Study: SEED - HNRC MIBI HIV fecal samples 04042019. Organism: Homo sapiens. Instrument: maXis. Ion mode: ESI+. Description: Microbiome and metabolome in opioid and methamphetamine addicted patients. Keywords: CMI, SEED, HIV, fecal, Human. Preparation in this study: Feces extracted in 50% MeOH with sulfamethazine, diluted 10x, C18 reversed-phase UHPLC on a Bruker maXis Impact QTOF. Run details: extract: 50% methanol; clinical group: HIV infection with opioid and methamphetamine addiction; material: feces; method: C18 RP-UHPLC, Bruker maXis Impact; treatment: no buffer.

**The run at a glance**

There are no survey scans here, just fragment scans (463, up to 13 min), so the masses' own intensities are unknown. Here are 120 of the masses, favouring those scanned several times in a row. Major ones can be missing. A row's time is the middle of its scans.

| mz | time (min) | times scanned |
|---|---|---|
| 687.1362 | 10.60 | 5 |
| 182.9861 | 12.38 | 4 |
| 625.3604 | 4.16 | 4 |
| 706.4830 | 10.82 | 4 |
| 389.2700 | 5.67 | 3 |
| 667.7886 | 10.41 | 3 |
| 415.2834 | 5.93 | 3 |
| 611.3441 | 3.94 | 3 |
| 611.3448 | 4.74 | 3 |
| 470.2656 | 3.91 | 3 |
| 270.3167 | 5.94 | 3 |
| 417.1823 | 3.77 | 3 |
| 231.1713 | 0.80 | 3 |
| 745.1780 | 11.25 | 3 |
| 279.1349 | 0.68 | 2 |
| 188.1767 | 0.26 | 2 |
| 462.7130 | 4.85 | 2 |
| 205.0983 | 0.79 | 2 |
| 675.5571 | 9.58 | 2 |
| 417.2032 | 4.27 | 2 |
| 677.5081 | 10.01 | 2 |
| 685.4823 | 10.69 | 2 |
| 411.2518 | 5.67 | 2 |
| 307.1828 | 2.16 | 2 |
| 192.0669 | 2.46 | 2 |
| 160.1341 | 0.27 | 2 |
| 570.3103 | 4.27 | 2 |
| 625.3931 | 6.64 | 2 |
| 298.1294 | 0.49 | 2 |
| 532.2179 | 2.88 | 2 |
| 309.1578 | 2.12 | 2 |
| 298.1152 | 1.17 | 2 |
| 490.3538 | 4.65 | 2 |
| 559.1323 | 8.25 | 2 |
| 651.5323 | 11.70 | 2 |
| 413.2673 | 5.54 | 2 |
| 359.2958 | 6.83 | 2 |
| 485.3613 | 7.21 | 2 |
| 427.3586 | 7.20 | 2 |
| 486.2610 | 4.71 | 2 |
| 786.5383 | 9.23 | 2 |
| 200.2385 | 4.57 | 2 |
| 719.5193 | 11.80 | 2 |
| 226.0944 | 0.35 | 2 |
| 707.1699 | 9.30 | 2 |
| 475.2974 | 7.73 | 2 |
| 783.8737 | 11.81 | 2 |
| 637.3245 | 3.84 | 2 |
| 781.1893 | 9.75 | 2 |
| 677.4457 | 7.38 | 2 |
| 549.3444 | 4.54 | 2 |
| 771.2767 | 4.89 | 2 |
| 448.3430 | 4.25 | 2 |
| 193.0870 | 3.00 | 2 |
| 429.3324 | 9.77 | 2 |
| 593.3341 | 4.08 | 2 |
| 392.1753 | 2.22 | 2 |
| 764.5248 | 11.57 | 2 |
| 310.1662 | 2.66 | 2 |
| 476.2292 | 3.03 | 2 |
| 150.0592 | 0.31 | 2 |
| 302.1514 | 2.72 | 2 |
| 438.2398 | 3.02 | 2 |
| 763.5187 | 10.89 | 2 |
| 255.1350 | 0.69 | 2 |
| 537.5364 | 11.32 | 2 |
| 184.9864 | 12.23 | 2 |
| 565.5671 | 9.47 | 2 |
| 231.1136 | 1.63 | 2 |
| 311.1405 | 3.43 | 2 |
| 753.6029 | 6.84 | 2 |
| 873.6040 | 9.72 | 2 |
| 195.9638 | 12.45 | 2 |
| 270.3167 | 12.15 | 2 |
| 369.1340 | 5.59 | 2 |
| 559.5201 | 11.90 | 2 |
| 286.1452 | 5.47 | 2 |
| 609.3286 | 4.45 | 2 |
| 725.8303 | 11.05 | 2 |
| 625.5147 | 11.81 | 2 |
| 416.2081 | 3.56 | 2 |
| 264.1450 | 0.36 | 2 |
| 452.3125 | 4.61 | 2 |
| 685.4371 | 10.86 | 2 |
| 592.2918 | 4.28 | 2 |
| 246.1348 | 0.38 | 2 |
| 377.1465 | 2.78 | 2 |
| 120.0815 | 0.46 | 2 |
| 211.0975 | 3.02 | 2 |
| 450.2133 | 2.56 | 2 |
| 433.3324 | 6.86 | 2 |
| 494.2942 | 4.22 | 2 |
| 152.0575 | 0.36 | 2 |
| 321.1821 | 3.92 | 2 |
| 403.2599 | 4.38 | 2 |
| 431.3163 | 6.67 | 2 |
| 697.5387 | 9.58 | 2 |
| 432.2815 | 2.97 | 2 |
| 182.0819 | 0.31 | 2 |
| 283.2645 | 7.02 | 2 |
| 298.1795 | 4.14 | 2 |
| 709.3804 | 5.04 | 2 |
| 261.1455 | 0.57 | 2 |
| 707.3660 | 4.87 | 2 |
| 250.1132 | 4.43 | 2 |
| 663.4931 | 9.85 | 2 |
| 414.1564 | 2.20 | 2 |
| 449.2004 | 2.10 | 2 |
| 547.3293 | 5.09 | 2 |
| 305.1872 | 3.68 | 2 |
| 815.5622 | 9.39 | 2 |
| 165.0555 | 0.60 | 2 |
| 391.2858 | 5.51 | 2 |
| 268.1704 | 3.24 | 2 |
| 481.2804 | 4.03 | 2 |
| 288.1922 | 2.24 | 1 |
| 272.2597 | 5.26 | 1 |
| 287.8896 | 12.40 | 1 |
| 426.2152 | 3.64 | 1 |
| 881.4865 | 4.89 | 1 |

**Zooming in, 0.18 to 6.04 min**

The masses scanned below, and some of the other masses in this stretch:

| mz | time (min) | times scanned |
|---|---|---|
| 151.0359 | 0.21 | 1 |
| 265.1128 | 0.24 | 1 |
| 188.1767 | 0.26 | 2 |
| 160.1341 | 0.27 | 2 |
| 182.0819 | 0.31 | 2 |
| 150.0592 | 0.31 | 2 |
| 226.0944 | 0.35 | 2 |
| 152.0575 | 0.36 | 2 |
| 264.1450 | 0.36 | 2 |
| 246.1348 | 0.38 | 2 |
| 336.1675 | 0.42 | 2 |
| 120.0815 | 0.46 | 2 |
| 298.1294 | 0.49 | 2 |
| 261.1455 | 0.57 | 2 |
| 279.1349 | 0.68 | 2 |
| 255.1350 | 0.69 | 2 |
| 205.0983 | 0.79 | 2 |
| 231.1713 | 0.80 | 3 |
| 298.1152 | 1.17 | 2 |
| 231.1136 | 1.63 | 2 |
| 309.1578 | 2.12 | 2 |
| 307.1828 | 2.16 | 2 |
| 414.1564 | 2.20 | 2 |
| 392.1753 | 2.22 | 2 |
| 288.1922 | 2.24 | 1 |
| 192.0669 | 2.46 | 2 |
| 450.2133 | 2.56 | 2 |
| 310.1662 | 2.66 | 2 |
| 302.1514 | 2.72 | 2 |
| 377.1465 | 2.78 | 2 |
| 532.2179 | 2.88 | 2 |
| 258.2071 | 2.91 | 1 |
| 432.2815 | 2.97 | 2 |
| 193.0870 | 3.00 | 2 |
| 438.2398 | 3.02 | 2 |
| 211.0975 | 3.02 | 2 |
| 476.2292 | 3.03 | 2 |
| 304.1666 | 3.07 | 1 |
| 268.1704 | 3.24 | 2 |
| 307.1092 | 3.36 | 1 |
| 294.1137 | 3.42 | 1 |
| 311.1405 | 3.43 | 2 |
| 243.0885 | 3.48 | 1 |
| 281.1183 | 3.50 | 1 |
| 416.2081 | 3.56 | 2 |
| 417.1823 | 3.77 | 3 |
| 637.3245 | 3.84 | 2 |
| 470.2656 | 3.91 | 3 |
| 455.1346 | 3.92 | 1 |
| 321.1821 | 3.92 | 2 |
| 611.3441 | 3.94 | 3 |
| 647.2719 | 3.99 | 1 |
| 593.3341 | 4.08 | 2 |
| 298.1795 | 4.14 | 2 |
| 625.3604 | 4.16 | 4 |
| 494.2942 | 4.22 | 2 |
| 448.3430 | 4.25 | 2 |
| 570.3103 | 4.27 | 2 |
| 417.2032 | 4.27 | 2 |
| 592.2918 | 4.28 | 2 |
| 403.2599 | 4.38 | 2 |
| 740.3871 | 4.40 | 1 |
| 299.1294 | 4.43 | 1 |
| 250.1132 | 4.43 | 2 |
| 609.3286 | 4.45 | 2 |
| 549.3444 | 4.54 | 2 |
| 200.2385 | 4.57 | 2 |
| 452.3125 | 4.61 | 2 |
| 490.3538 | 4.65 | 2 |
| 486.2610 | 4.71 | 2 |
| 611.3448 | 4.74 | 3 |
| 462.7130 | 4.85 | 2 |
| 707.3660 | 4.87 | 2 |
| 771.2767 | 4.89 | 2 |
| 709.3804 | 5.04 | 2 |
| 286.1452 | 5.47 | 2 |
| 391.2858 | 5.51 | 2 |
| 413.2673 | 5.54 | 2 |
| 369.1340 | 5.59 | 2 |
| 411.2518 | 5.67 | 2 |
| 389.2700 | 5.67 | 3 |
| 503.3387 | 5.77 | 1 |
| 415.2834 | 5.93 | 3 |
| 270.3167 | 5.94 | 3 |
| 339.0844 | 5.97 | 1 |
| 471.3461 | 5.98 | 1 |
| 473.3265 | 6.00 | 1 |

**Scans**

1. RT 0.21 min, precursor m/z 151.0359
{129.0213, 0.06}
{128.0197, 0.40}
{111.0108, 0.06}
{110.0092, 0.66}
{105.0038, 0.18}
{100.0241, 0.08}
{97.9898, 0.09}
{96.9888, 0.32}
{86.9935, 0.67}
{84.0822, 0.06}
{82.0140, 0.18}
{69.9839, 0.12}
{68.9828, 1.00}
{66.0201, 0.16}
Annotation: Likely magnesium adduct ion: MgC5H7N2O2+. Confidence 0.53.

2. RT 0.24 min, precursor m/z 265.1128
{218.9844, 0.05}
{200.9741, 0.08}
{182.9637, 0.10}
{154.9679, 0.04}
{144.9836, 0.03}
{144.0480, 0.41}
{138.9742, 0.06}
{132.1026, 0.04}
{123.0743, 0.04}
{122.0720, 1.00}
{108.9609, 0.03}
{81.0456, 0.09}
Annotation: Ion formula C12H17N4OS+; adduct and structure open. This scan alone may not settle the call. Confidence 0.96.
Assigned peaks: 144.0480: C6H10NOS+ | 122.0720: C6H8N3+ | 81.0456: C4H5N2+

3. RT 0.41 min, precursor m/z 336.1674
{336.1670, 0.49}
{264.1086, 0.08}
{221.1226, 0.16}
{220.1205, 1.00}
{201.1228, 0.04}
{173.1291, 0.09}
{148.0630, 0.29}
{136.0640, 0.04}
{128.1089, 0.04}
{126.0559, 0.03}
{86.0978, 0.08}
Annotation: C15H22N5O4+; most likely C15H21N5O4 as [M+H]+. No structure assigned. Confidence 0.88. Class: Purine nucleosides.
Assigned peaks: 336.1670: precursor | 220.1205: C10H14N5O+ | 173.1291: C8H17N2O2+ | 148.0630: C6H6N5+ | 86.0978: C5H12N+

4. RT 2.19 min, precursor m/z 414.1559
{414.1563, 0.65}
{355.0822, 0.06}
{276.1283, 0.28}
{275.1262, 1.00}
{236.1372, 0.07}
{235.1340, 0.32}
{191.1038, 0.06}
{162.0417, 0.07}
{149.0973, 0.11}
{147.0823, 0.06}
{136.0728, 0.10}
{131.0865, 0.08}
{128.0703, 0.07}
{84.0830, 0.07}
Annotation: Fragments with one fitting formula: 149.0973 C10H13O+, 131.0865 C10H11+.

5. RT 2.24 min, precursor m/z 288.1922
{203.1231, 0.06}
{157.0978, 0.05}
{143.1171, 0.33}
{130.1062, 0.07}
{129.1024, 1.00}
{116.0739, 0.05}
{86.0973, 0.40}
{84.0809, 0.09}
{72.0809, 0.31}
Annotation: C13H26N3O4+; most likely C13H25N3O4 as [M+H]+. No structure assigned. Confidence 0.97.
Assigned peaks: 157.0978: C7H13N2O2+ | 129.1024: C6H13N2O+ | 86.0973: C5H12N+ | 84.0809: C5H10N+ | 72.0809: C4H10N+
Possible structures for C13H25N3O4 [M+H]+ (probability): Gly-Ile-Val, CCC(C)C(NC(=O)CN)C(=O)NC(C(=O)O)C(C)C (0.07) | Gly-Val-Ile, CCC(C)C(NC(=O)C(NC(=O)CN)C(C)C)C(=O)O (0.06) | other (0.87)

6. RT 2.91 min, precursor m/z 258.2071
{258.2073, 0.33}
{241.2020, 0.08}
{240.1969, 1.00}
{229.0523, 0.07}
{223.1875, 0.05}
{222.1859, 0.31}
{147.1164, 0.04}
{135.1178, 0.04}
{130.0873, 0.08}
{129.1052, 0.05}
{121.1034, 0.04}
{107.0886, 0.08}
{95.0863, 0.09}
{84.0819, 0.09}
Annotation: C14H28NO3+; most likely C14H27NO3 as [M+H]+. No structure assigned. Confidence 0.91.
Assigned peaks: 258.2073: precursor | 240.1969: C14H26NO2+ | 222.1859: C14H24NO+ | 135.1178: C10H15+ | 130.0873: C6H12NO2+ | 95.0863: C7H11+ | 84.0819: C5H10N+
Possible structures for C14H27NO3 [M+H]+ (probability): CC1NC(CCCCCCCC(=O)O)CCC1O (0.21) | other (0.79)

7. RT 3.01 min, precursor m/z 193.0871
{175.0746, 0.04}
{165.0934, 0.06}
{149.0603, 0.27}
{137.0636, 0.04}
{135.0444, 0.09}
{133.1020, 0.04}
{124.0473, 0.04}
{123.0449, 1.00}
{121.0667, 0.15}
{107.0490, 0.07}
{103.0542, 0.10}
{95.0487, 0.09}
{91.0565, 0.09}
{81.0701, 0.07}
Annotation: Ion formula C11H13O3+; adduct and structure open. Possibly formed in the source. Confidence 1.00.
Assigned peaks: 149.0603: C9H9O2+ | 135.0444: C8H7O2+ | 123.0449: C7H7O2+ | 107.0490: C7H7O+ | 103.0542: C8H7+ | 95.0487: C6H7O+ | 81.0701: C6H9+

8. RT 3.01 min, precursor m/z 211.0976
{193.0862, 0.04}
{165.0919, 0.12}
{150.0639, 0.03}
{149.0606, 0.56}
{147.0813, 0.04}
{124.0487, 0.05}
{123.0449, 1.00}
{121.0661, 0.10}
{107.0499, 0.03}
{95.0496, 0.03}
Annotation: Tentatively O=C(O)CCCCc1cc(O)cc(O)c1 (C11H14O4, [M+H]+). Confidence 0.59.
Assigned peaks: 165.0919: C10H13O2+ | 149.0606: C9H9O2+ | 123.0449: C7H7O2+ | 121.0661: C8H9O+
Possible structures for C11H14O4 [M+H]+ (probability): O=C(O)CCCCc1cc(O)cc(O)c1 (0.59) | 5-34DiHydroxyPhenylValeric acid, O=C(O)CCCCc1ccc(O)c(O)c1 (0.06) | other (0.35)

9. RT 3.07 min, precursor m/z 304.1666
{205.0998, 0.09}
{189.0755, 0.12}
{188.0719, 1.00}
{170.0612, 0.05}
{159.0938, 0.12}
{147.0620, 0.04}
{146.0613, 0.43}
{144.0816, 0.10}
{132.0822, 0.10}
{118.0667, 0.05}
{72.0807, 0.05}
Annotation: C16H22N3O3+; most likely C16H21N3O3 as [M+H]+. No structure assigned. Confidence 0.98.
Assigned peaks: 188.0719: C11H10NO2+ | 170.0612: C11H8NO+ | 146.0613: C9H8NO+ | 144.0816: C10H10N+ | 132.0822: C9H10N+ | 118.0667: C8H8N+ | 72.0807: C4H10N+

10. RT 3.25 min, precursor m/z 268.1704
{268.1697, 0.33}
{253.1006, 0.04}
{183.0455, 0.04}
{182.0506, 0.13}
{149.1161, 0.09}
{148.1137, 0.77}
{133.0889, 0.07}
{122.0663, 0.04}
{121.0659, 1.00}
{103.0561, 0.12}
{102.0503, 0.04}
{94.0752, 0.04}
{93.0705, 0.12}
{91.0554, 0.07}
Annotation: Ion formula C18H22NO+; adduct and structure open. Confidence 0.99.
Assigned peaks: 268.1697: precursor | 148.1137: C10H14N+ | 121.0659: C8H9O+ | 93.0705: C7H9+ | 91.0554: C7H7+

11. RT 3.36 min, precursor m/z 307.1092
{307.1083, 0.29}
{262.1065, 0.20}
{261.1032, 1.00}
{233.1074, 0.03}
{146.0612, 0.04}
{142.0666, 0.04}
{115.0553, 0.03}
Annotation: C18H15N2O3+; most likely C18H14N2O3 as [M+H]+. No structure assigned. Confidence 0.93.
Assigned peaks: 307.1083: precursor | 261.1032: C17H13N2O+ | 146.0612: C9H8NO+

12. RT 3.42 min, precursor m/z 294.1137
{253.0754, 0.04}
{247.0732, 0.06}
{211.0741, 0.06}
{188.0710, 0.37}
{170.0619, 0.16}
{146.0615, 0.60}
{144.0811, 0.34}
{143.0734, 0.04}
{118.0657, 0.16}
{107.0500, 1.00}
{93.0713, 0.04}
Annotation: Best ion formula, uncertain: C18H16NO3+. Confidence 0.57.
Assigned peaks: 188.0710: C11H10NO2+ | 170.0619: C11H8NO+ | 146.0615: C9H8NO+ | 144.0811: C10H10N+ | 118.0657: C8H8N+ | 107.0500: C7H7O+

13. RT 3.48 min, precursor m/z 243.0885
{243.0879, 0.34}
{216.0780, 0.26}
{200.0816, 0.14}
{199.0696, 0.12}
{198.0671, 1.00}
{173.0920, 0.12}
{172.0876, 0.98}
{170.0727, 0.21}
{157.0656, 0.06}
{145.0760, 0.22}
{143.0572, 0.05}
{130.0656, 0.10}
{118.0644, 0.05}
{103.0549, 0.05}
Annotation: [M+H]+, C12H10N4O2, Oc1nc(O)nc2nc3cc(C)c(C)cc3nc12, lumichrome [level 2].
Assigned peaks: 243.0879: precursor | 216.0780: C11H10N3O2+ | 198.0671: C11H8N3O+ | 172.0876: C10H10N3+ | 170.0727: C10H8N3+ | 145.0760: C9H9N2+ | 130.0656: C9H8N+ | 103.0549: C8H7+

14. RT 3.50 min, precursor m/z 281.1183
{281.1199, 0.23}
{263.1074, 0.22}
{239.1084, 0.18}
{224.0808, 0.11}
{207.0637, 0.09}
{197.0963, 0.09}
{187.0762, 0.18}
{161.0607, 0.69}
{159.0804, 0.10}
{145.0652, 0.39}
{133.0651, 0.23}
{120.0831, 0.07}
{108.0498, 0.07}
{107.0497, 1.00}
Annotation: Ion formula C18H17O3+; adduct and structure open. Confidence 1.00.
Assigned peaks: 281.1199: precursor | 263.1074: C18H15O2+ | 239.1084: C16H15O2+ | 197.0963: C14H13O+ | 187.0762: C12H11O2+ | 161.0607: C10H9O2+ | 159.0804: C11H11O+ | 145.0652: C10H9O+ | 133.0651: C9H9O+ | 107.0497: C7H7O+

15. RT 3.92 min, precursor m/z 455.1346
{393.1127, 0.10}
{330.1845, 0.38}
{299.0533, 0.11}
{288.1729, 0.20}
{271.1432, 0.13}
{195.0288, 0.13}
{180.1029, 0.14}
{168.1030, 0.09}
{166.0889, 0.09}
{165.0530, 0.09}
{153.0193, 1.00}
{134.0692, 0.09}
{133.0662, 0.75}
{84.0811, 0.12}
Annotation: Fragments with one fitting formula: 84.0811 C5H10N+.

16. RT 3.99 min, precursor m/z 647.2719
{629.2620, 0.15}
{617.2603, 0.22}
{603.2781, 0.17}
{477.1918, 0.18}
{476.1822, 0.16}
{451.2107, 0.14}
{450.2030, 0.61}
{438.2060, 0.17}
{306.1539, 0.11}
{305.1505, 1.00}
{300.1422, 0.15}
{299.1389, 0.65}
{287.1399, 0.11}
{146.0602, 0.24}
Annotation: Neutral losses: H2O to 629.2620, CH2O to 617.2603.

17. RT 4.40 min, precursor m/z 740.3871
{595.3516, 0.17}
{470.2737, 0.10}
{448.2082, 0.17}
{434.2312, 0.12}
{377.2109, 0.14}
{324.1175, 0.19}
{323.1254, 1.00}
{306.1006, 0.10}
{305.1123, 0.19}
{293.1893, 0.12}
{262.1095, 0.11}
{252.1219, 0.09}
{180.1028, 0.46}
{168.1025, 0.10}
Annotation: No annotation.

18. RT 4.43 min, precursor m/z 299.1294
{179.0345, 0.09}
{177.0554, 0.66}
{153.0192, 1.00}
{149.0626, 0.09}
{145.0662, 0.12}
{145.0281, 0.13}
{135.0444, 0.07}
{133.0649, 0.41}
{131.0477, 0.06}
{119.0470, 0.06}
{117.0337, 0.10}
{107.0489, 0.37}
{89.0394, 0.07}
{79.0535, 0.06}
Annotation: C18H19O4+; most likely C18H18O4 as [M+H]+. No structure assigned. Confidence 0.82.
Assigned peaks: 179.0345: C9H7O4+ | 177.0554: C10H9O3+ | 153.0192: C7H5O4+ | 145.0662: C10H9O+ | 135.0444: C8H7O2+ | 133.0649: C9H9O+ | 117.0337: C8H5O+ | 107.0489: C7H7O+ | 89.0394: C7H5+

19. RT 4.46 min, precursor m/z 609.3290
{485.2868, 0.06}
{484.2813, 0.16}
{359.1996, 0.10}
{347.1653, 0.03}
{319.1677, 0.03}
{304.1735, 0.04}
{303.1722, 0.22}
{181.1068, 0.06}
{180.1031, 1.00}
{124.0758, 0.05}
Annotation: C33H45N4O7+; most likely C33H44N4O7 as [M+H]+. No structure assigned. Confidence 0.96.
Assigned peaks: 484.2813: C27H38N3O5+ | 359.1996: C20H27N2O4+ | 303.1722: C17H23N2O3+ | 180.1031: C10H14NO2+ | 124.0758: C7H10NO+
Possible structures for C33H44N4O7 [M+H]+ (probability): CCC1=C(C)C(Cc2[nH]c(Cc3[nH]c(CC4NC(=O)C(C)=C4CCO)c(C)c3CCC(=O)O)c(CCC(=O)O)c2C)NC1=O (0.22) | CC=C1C(=O)NC(Cc2[nH]c(Cc3[nH]c(=CC4NC(=O)C(C)C4CC)c(=CO)c3CCC(=O)O)c(CCC(=O)O)c2C)C1C (0.05) | CCC1C(=O)NC(Cc2[nH]c(Cc3[nH]c(C=C4NC(=O)C(C)C4CC)c(C)c3CCC(=O)O)c(CCC(=O)O)c2C)C1=CO (0.04) | CC=C1C(=O)NC(Cc2[nH]c(Cc3[nH]c(C=C4C(CC)C(C)C5(O)ON45)c(C)c3CCC(=O)O)c(CCC(=O)O)c2C)C1C (0.03) | other (0.66)

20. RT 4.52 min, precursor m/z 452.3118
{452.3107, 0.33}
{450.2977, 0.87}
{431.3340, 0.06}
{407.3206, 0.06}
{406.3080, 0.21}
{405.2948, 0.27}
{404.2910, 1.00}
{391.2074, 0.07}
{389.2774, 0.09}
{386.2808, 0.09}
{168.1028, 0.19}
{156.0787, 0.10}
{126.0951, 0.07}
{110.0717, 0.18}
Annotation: C24H42N3O5+; most likely C24H41N3O5 as [M+H]+. No structure assigned. This scan alone may not settle the call. Confidence 0.85.
Assigned peaks: 452.3107: precursor | 406.3080: C23H40N3O3+ | 404.2910: C23H38N3O3+ | 386.2808: C23H36N3O2+ | 168.1028: C9H14NO2+ | 110.0717: C5H8N3+
Possible structures for C24H41N3O5 [M+H]+ (probability): O=C(O)CCCCCCCCCCCCCCCCC(=O)NC(Cc1cnc[nH]1)C(=O)O (in silico) (0.10) | O=C(CCCCCCCC1OC1CCCCCCCCO)NC(Cc1cnc[nH]1)C(=O)O (in silico) (0.03) | other (0.87)

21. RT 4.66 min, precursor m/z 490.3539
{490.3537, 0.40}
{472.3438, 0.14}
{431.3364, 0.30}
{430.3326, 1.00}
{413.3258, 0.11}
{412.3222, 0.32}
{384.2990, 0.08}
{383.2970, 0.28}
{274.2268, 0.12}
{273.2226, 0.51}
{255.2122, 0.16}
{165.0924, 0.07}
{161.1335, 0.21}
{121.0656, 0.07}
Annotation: C29H48NO5+; most likely C29H47NO5 as [M+H]+. No structure assigned. Confidence 0.94.
Assigned peaks: 490.3537: precursor | 472.3438: C29H46NO4+ | 430.3326: C27H44NO3+ | 412.3222: C27H42NO2+ | 383.2970: C26H39O2+ | 273.2226: C19H29O+ | 255.2122: C19H27+ | 165.0924: C10H13O2+ | 161.1335: C12H17+ | 121.0656: C8H9O+
Possible structures for C29H47NO5 [M+H]+ (probability): CC(=O)OC1CC(CO)CNC12OC1CC3C4CCC5CC(O)CCC5(C)C4CCC3(C)C1C2C (in silico) (0.15) | CC(=O)OC1CCC2(C)C(CCC3C2CCC2(C)C3CC3OC4(NCC(CO)CC4O)C(C)C32)C1 (in silico) (0.03) | other (0.82)

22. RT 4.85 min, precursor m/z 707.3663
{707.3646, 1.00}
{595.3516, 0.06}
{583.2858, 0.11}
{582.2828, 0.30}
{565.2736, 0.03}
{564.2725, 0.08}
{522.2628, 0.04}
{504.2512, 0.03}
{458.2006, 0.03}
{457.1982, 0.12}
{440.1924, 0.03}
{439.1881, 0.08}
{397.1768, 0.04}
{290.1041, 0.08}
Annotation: Best formula C40H44F2N8O2 as [M+H]+; not identified further.
Assigned peaks: 707.3646: precursor | 582.2828: C33H34F2N7O+ | 397.1768: C28H23F2+

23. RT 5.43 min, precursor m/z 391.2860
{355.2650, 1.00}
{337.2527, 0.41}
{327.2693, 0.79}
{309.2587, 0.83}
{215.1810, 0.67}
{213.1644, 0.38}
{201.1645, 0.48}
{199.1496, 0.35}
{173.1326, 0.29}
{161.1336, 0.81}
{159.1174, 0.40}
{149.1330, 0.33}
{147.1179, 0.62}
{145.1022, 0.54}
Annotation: [M+H]+ of 12-Ketolithocholic acid (C24H38O4); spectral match. CC(CCC(=O)O)C1CCC2C3CCC4CC(O)CCC4(C)C3CC(=O)C12C.
Assigned peaks: 355.2650: C24H35O2+ | 337.2527: C24H33O+ | 327.2693: C23H35O+ | 309.2587: C23H33+ | 215.1810: C16H23+ | 213.1644: C16H21+ | 201.1645: C15H21+ | 199.1496: C15H19+ | 173.1326: C13H17+ | 161.1336: C12H17+ | 159.1174: C12H15+ | 149.1330: C11H17+ | 147.1179: C11H15+ | 145.1022: C11H13+

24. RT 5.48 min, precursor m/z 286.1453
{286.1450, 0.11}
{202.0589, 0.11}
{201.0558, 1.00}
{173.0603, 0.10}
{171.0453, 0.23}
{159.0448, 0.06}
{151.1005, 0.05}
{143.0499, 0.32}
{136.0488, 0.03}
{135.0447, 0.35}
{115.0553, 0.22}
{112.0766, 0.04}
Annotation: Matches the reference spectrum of Piperine. Formula C17H19NO3, ion [M+H]+, structure O=C(C=CC=Cc1ccc2c(c1)OCO2)N1CCCCC1.
Assigned peaks: 286.1450: precursor | 201.0558: C12H9O3+ (*C(=O)C=CC=Cc1ccc2c(c1)OCO2) | 173.0603: C11H9O2+ (*C=CC=Cc1ccc2c(c1)OCO2) | 171.0453: C11H7O2+ | 159.0448: C10H7O2+ | 143.0499: C10H7O+ | 135.0447: C8H7O2+ | 115.0553: C9H7+ | 112.0766: C6H10NO+ (*C(=O)N1CCCCC1)

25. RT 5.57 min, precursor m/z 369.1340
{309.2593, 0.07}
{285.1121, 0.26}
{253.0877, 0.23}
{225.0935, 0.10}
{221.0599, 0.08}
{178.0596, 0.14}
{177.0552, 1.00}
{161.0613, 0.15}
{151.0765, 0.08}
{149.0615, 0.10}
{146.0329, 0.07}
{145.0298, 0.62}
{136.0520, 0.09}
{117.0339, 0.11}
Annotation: Neutral formula C21H20O6 ([M+H]+); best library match curcumin, SMILES COc1cc(C=CC(=O)CC(=O)C=Cc2ccc(O)c(OC)c2)ccc1O. Alternative with the same formula: COc1cc(C=CC(=O)C=C(O)C=Cc2ccc(O)c(OC)c2)ccc1O.
Assigned peaks: 253.0877: C16H13O3+ | 221.0599: C15H9O2+ | 177.0552: C10H9O3+ | 161.0613: C10H9O2+ | 151.0765: C9H11O2+ | 149.0615: C9H9O2+ | 145.0298: C9H5O2+ | 117.0339: C8H5O+

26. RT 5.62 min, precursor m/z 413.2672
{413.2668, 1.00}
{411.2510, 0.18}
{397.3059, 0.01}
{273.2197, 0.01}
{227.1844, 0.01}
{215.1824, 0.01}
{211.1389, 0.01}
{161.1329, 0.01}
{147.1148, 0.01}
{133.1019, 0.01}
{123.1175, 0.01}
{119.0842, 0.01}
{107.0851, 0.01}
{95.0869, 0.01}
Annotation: Appears at about the same time as scan 23, and together they fit one molecule, C24H38O4, as [M+H]+ there and [M+Na]+ here. So this ion is probably C24H38NaO4+.

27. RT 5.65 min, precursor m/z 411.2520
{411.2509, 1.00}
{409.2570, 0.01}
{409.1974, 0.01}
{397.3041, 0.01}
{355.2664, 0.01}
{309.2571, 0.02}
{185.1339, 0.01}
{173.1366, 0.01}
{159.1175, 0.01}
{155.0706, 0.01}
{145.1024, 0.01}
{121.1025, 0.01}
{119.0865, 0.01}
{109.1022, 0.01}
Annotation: Best ion formula, uncertain: C24H36NaO4+. Confidence 0.78.
Assigned peaks: 411.2509: precursor | 185.1339: C14H17+ | 159.1175: C12H15+ | 155.0706: C8H11O3+ | 145.1024: C11H13+ | 121.1025: C9H13+ | 119.0865: C9H11+ | 109.1022: C8H13+

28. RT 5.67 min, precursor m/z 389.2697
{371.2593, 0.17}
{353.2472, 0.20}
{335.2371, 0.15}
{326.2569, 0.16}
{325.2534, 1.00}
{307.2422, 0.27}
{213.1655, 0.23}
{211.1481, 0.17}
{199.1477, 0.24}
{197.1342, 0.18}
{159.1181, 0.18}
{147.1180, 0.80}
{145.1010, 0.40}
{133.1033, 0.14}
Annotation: Tentatively 3,12-Diketocholanic acid, CC(CCC(=O)O)C1CCC2C3CCC4CC(=O)CCC4(C)C3CC(=O)C12C (C24H36O4, [M+H]+). Confidence 0.69.
Assigned peaks: 371.2593: C24H35O3+ | 335.2371: C24H31O+ | 325.2534: C23H33O+ | 307.2422: C23H31+ | 213.1655: C16H21+ | 197.1342: C15H17+ | 159.1181: C12H15+ | 147.1180: C11H15+ | 145.1010: C11H13+
Possible structures for C24H36O4 [M+H]+ (probability): 3,12-Diketocholanic acid, CC(CCC(=O)O)C1CCC2C3CCC4CC(=O)CCC4(C)C3CC(=O)C12C (0.69) | 7,12-Dioxo-5beta-cholan-24-oic acid, CC(CCC(=O)O)C1CCC2C3C(=O)CC4CCCCC4(C)C3CC(=O)C12C (0.03) | other (0.28)

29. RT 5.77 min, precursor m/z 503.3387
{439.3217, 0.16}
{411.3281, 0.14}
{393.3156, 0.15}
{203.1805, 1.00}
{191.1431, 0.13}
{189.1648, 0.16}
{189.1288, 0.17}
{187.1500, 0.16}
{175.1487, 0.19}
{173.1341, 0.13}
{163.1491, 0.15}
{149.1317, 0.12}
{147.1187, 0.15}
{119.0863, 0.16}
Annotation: Likely Medicagenic acid, CC1(C)CCC2(C(=O)O)CCC3(C)C(=CCC4C5(C)CC(O)C(O)C(C)(C(=O)O)C5CCC43C)C2C1 or a close isomer (C30H46O6, [M+H]+). Confidence 0.80. Class: Prenol lipids.
Assigned peaks: 439.3217: C29H43O3+ | 411.3281: C28H43O2+ | 393.3156: C28H41O+ | 203.1805: C15H23+ | 191.1431: C13H19O+ | 189.1648: C14H21+ | 189.1288: C13H17O+ | 187.1500: C14H19+ | 175.1487: C13H19+ | 173.1341: C13H17+ | 163.1491: C12H19+ | 119.0863: C9H11+
Possible structures for C30H46O6 [M+H]+ (probability): Medicagenic acid, CC1(C)CCC2(C(=O)O)CCC3(C)C(=CCC4C5(C)CC(O)C(O)C(C)(C(=O)O)C5CCC43C)C2C1 (0.34) | other (0.66)

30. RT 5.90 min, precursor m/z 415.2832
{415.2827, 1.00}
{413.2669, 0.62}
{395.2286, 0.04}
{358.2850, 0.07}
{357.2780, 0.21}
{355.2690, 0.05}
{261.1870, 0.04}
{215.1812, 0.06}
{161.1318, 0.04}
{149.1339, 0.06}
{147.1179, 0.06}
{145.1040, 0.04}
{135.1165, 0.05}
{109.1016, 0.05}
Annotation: Ion formula C24H40NaO4+; adduct and structure open.

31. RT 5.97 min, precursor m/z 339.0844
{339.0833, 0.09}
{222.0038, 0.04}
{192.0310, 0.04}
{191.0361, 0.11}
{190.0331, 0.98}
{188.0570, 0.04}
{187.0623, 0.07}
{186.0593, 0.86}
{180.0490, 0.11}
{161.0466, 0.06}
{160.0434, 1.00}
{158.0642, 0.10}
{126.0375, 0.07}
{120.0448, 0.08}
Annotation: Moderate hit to Pyochelin Methyl Ester, COC(=O)C1CSC(C2CSC(c3ccccc3O)=N2)N1C; C15H18N2O3S2 as [M+H]+. The formula is firmer than the structure.
Assigned peaks: 339.0833: precursor | 190.0331: C10H8NOS+ | 186.0593: C8H12NO2S+ | 180.0490: C9H10NOS+ | 160.0434: C6H10NO2S+ | 158.0642: C7H12NOS+ | 126.0375: C6H8NS+ | 120.0448: C7H6NO+

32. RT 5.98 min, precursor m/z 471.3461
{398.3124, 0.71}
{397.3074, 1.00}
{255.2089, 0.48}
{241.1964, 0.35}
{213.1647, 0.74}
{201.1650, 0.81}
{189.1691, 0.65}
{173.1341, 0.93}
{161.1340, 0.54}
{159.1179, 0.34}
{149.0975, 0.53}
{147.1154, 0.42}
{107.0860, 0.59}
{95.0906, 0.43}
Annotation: Best ion formula, uncertain: C30H47O4+. The call may need more than this one scan. Confidence 0.56.
Assigned peaks: 241.1964: C18H25+ | 213.1647: C16H21+ | 201.1650: C15H21+ | 173.1341: C13H17+ | 161.1340: C12H17+ | 159.1179: C12H15+ | 149.0975: C10H13O+ | 107.0860: C8H11+
Possible structures for C30H46O4 [M+H]+ (probability): C=C(C)C1CCC2(C(=O)O)CCC3(C)C(CCC4C5(C)CCC(=O)C(C)(C)C5C(O)CC43C)C12 (0.06) | Gypsogenin, CC1(C)CCC2(C(=O)O)CCC3(C)C(=CCC4C5(C)CCC(O)C(C)(C=O)C5CCC43C)C2C1 (0.04) | other (0.90)

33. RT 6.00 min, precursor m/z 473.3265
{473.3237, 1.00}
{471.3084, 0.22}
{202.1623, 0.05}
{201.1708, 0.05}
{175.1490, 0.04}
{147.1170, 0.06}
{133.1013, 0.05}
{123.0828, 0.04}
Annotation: Ion formula C27H46NaO5+; adduct and structure open. This scan alone may not settle the call.

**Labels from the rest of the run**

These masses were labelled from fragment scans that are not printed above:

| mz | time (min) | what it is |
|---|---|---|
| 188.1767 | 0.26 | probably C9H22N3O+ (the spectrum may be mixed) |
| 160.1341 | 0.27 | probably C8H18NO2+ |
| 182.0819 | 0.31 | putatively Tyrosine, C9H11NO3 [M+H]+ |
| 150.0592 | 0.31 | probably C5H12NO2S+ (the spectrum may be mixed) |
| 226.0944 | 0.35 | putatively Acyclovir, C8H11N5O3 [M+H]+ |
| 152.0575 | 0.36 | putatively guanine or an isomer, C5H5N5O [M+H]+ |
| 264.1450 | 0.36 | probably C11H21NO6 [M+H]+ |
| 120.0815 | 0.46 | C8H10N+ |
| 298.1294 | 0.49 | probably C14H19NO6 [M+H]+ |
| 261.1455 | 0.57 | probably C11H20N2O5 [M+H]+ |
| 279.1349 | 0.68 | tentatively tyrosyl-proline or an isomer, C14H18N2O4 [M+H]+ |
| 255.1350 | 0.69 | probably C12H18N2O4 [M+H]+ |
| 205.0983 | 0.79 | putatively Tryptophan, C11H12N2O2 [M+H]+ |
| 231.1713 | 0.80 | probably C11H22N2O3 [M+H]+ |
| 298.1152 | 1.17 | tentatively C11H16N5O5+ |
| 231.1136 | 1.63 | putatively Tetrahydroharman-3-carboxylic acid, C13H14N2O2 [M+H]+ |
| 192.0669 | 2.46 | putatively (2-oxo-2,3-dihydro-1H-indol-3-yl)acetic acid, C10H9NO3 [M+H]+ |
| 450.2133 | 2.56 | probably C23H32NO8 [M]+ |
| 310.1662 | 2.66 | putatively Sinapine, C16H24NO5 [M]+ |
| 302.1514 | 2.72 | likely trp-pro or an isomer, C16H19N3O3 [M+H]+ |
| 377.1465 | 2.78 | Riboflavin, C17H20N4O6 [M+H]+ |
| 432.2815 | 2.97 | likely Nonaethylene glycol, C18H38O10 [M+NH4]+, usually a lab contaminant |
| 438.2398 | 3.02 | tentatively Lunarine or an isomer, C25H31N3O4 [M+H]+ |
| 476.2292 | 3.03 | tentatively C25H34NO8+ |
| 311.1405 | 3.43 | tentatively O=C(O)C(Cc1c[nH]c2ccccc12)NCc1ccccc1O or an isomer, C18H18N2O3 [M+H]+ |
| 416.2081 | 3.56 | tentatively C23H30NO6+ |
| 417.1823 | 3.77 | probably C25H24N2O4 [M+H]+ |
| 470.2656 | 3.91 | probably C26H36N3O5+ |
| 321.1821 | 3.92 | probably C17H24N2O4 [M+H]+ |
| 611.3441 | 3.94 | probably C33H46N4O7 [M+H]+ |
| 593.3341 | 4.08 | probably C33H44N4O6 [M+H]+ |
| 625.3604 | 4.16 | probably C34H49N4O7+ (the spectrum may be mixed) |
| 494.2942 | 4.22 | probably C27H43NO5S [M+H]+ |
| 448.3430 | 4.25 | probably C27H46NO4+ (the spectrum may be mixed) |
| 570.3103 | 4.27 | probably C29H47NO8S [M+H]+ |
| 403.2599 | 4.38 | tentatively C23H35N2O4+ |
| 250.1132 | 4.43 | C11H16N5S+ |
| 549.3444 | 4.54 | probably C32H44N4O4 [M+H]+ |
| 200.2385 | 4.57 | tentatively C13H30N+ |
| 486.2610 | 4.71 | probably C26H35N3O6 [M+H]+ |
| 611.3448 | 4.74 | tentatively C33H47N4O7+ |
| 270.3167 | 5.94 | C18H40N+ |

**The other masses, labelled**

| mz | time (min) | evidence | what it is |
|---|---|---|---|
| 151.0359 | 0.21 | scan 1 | probably a magnesium adduct ion |
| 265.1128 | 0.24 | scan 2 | probably C12H17N4OS+ |
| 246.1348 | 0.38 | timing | probably [M+H-H2O]+ of the molecule that gives 264.1450 (C11H21NO6) |
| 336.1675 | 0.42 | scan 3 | probably C15H21N5O4 [M+H]+ |
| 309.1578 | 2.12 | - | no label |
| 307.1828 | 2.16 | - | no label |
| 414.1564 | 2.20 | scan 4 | no label |
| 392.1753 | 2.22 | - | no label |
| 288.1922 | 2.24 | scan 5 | probably C13H25N3O4 [M+H]+ |
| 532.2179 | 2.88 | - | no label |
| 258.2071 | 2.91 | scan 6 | probably C14H27NO3 [M+H]+ |
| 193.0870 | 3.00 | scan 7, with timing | probably [M+H-H2O]+ of the molecule that gives 211.0975 (tentatively O=C(O)CCCCc1cc(O)cc(O)c1) |
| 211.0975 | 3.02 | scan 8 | tentatively O=C(O)CCCCc1cc(O)cc(O)c1, C11H14O4 [M+H]+ |
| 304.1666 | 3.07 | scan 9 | probably C16H21N3O3 [M+H]+ |
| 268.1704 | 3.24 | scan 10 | C18H22NO+ |
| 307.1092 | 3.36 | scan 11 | probably C18H14N2O3 [M+H]+ |
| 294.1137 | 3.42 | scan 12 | tentatively C18H16NO3+ |
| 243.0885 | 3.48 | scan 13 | putatively lumichrome, C12H10N4O2 [M+H]+ |
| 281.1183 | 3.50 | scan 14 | C18H17O3+ |
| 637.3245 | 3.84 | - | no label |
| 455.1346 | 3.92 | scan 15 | no label |
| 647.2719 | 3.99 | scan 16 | no label |
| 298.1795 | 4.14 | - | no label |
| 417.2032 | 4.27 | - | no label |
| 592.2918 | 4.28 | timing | probably [M+Na]+ of the molecule that gives 570.3103 (C29H47NO8S) |
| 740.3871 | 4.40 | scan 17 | no label |
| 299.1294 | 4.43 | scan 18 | probably C18H18O4 [M+H]+ |
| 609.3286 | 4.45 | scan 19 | probably C33H44N4O7 [M+H]+ |
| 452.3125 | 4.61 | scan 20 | probably C24H41N3O5 [M+H]+ |
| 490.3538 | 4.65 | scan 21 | probably C29H47NO5 [M+H]+ |
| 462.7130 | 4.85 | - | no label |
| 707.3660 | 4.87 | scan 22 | probably C40H44F2N8O2 [M+H]+ |
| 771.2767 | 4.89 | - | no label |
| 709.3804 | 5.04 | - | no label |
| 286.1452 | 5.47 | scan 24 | putatively Piperine, C17H19NO3 [M+H]+ |
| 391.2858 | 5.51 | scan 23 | putatively 12-Ketolithocholic acid, C24H38O4 [M+H]+ |
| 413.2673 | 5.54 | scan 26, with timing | probably [M+Na]+ of the molecule that gives 391.2858 (putatively 12-Ketolithocholic acid) |
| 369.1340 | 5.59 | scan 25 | putatively curcumin or an isomer, C21H20O6 [M+H]+ |
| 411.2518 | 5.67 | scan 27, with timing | probably [M+Na]+ of the molecule that gives 389.2700 (tentatively 3,12-Diketocholanic acid) |
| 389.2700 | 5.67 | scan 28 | tentatively 3,12-Diketocholanic acid, C24H36O4 [M+H]+ |
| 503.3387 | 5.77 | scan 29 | likely Medicagenic acid or an isomer, C30H46O6 [M+H]+ |
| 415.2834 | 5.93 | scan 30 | probably C24H40NaO4+ |
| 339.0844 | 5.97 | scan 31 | tentatively Pyochelin Methyl Ester or an isomer, C15H18N2O3S2 [M+H]+ |
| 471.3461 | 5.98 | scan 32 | tentatively C30H47O4+ |
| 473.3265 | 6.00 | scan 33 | probably C27H46NaO5+ |

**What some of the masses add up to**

- At 0.36 min, 2 masses probably come from one molecule, C11H21NO6: 264.1450 [M+H]+ and 246.1348 [M+H-H2O]+.
- At 3.02 min, 2 masses probably come from one molecule, tentatively O=C(O)CCCCc1cc(O)cc(O)c1 (C11H14O4): 211.0975 [M+H]+ and 193.0870 [M+H-H2O]+.
- At 4.27 min, 2 masses probably come from one molecule, C29H47NO8S: 570.3103 [M+H]+ and 592.2918 [M+Na]+.
- At 5.51 min, 2 masses probably come from one molecule, putatively 12-Ketolithocholic acid (C24H38O4): 391.2858 [M+H]+ and 413.2673 [M+Na]+.
- At 5.67 min, 2 masses probably come from one molecule, tentatively 3,12-Diketocholanic acid (C24H36O4): 389.2700 [M+H]+ and 411.2518 [M+Na]+.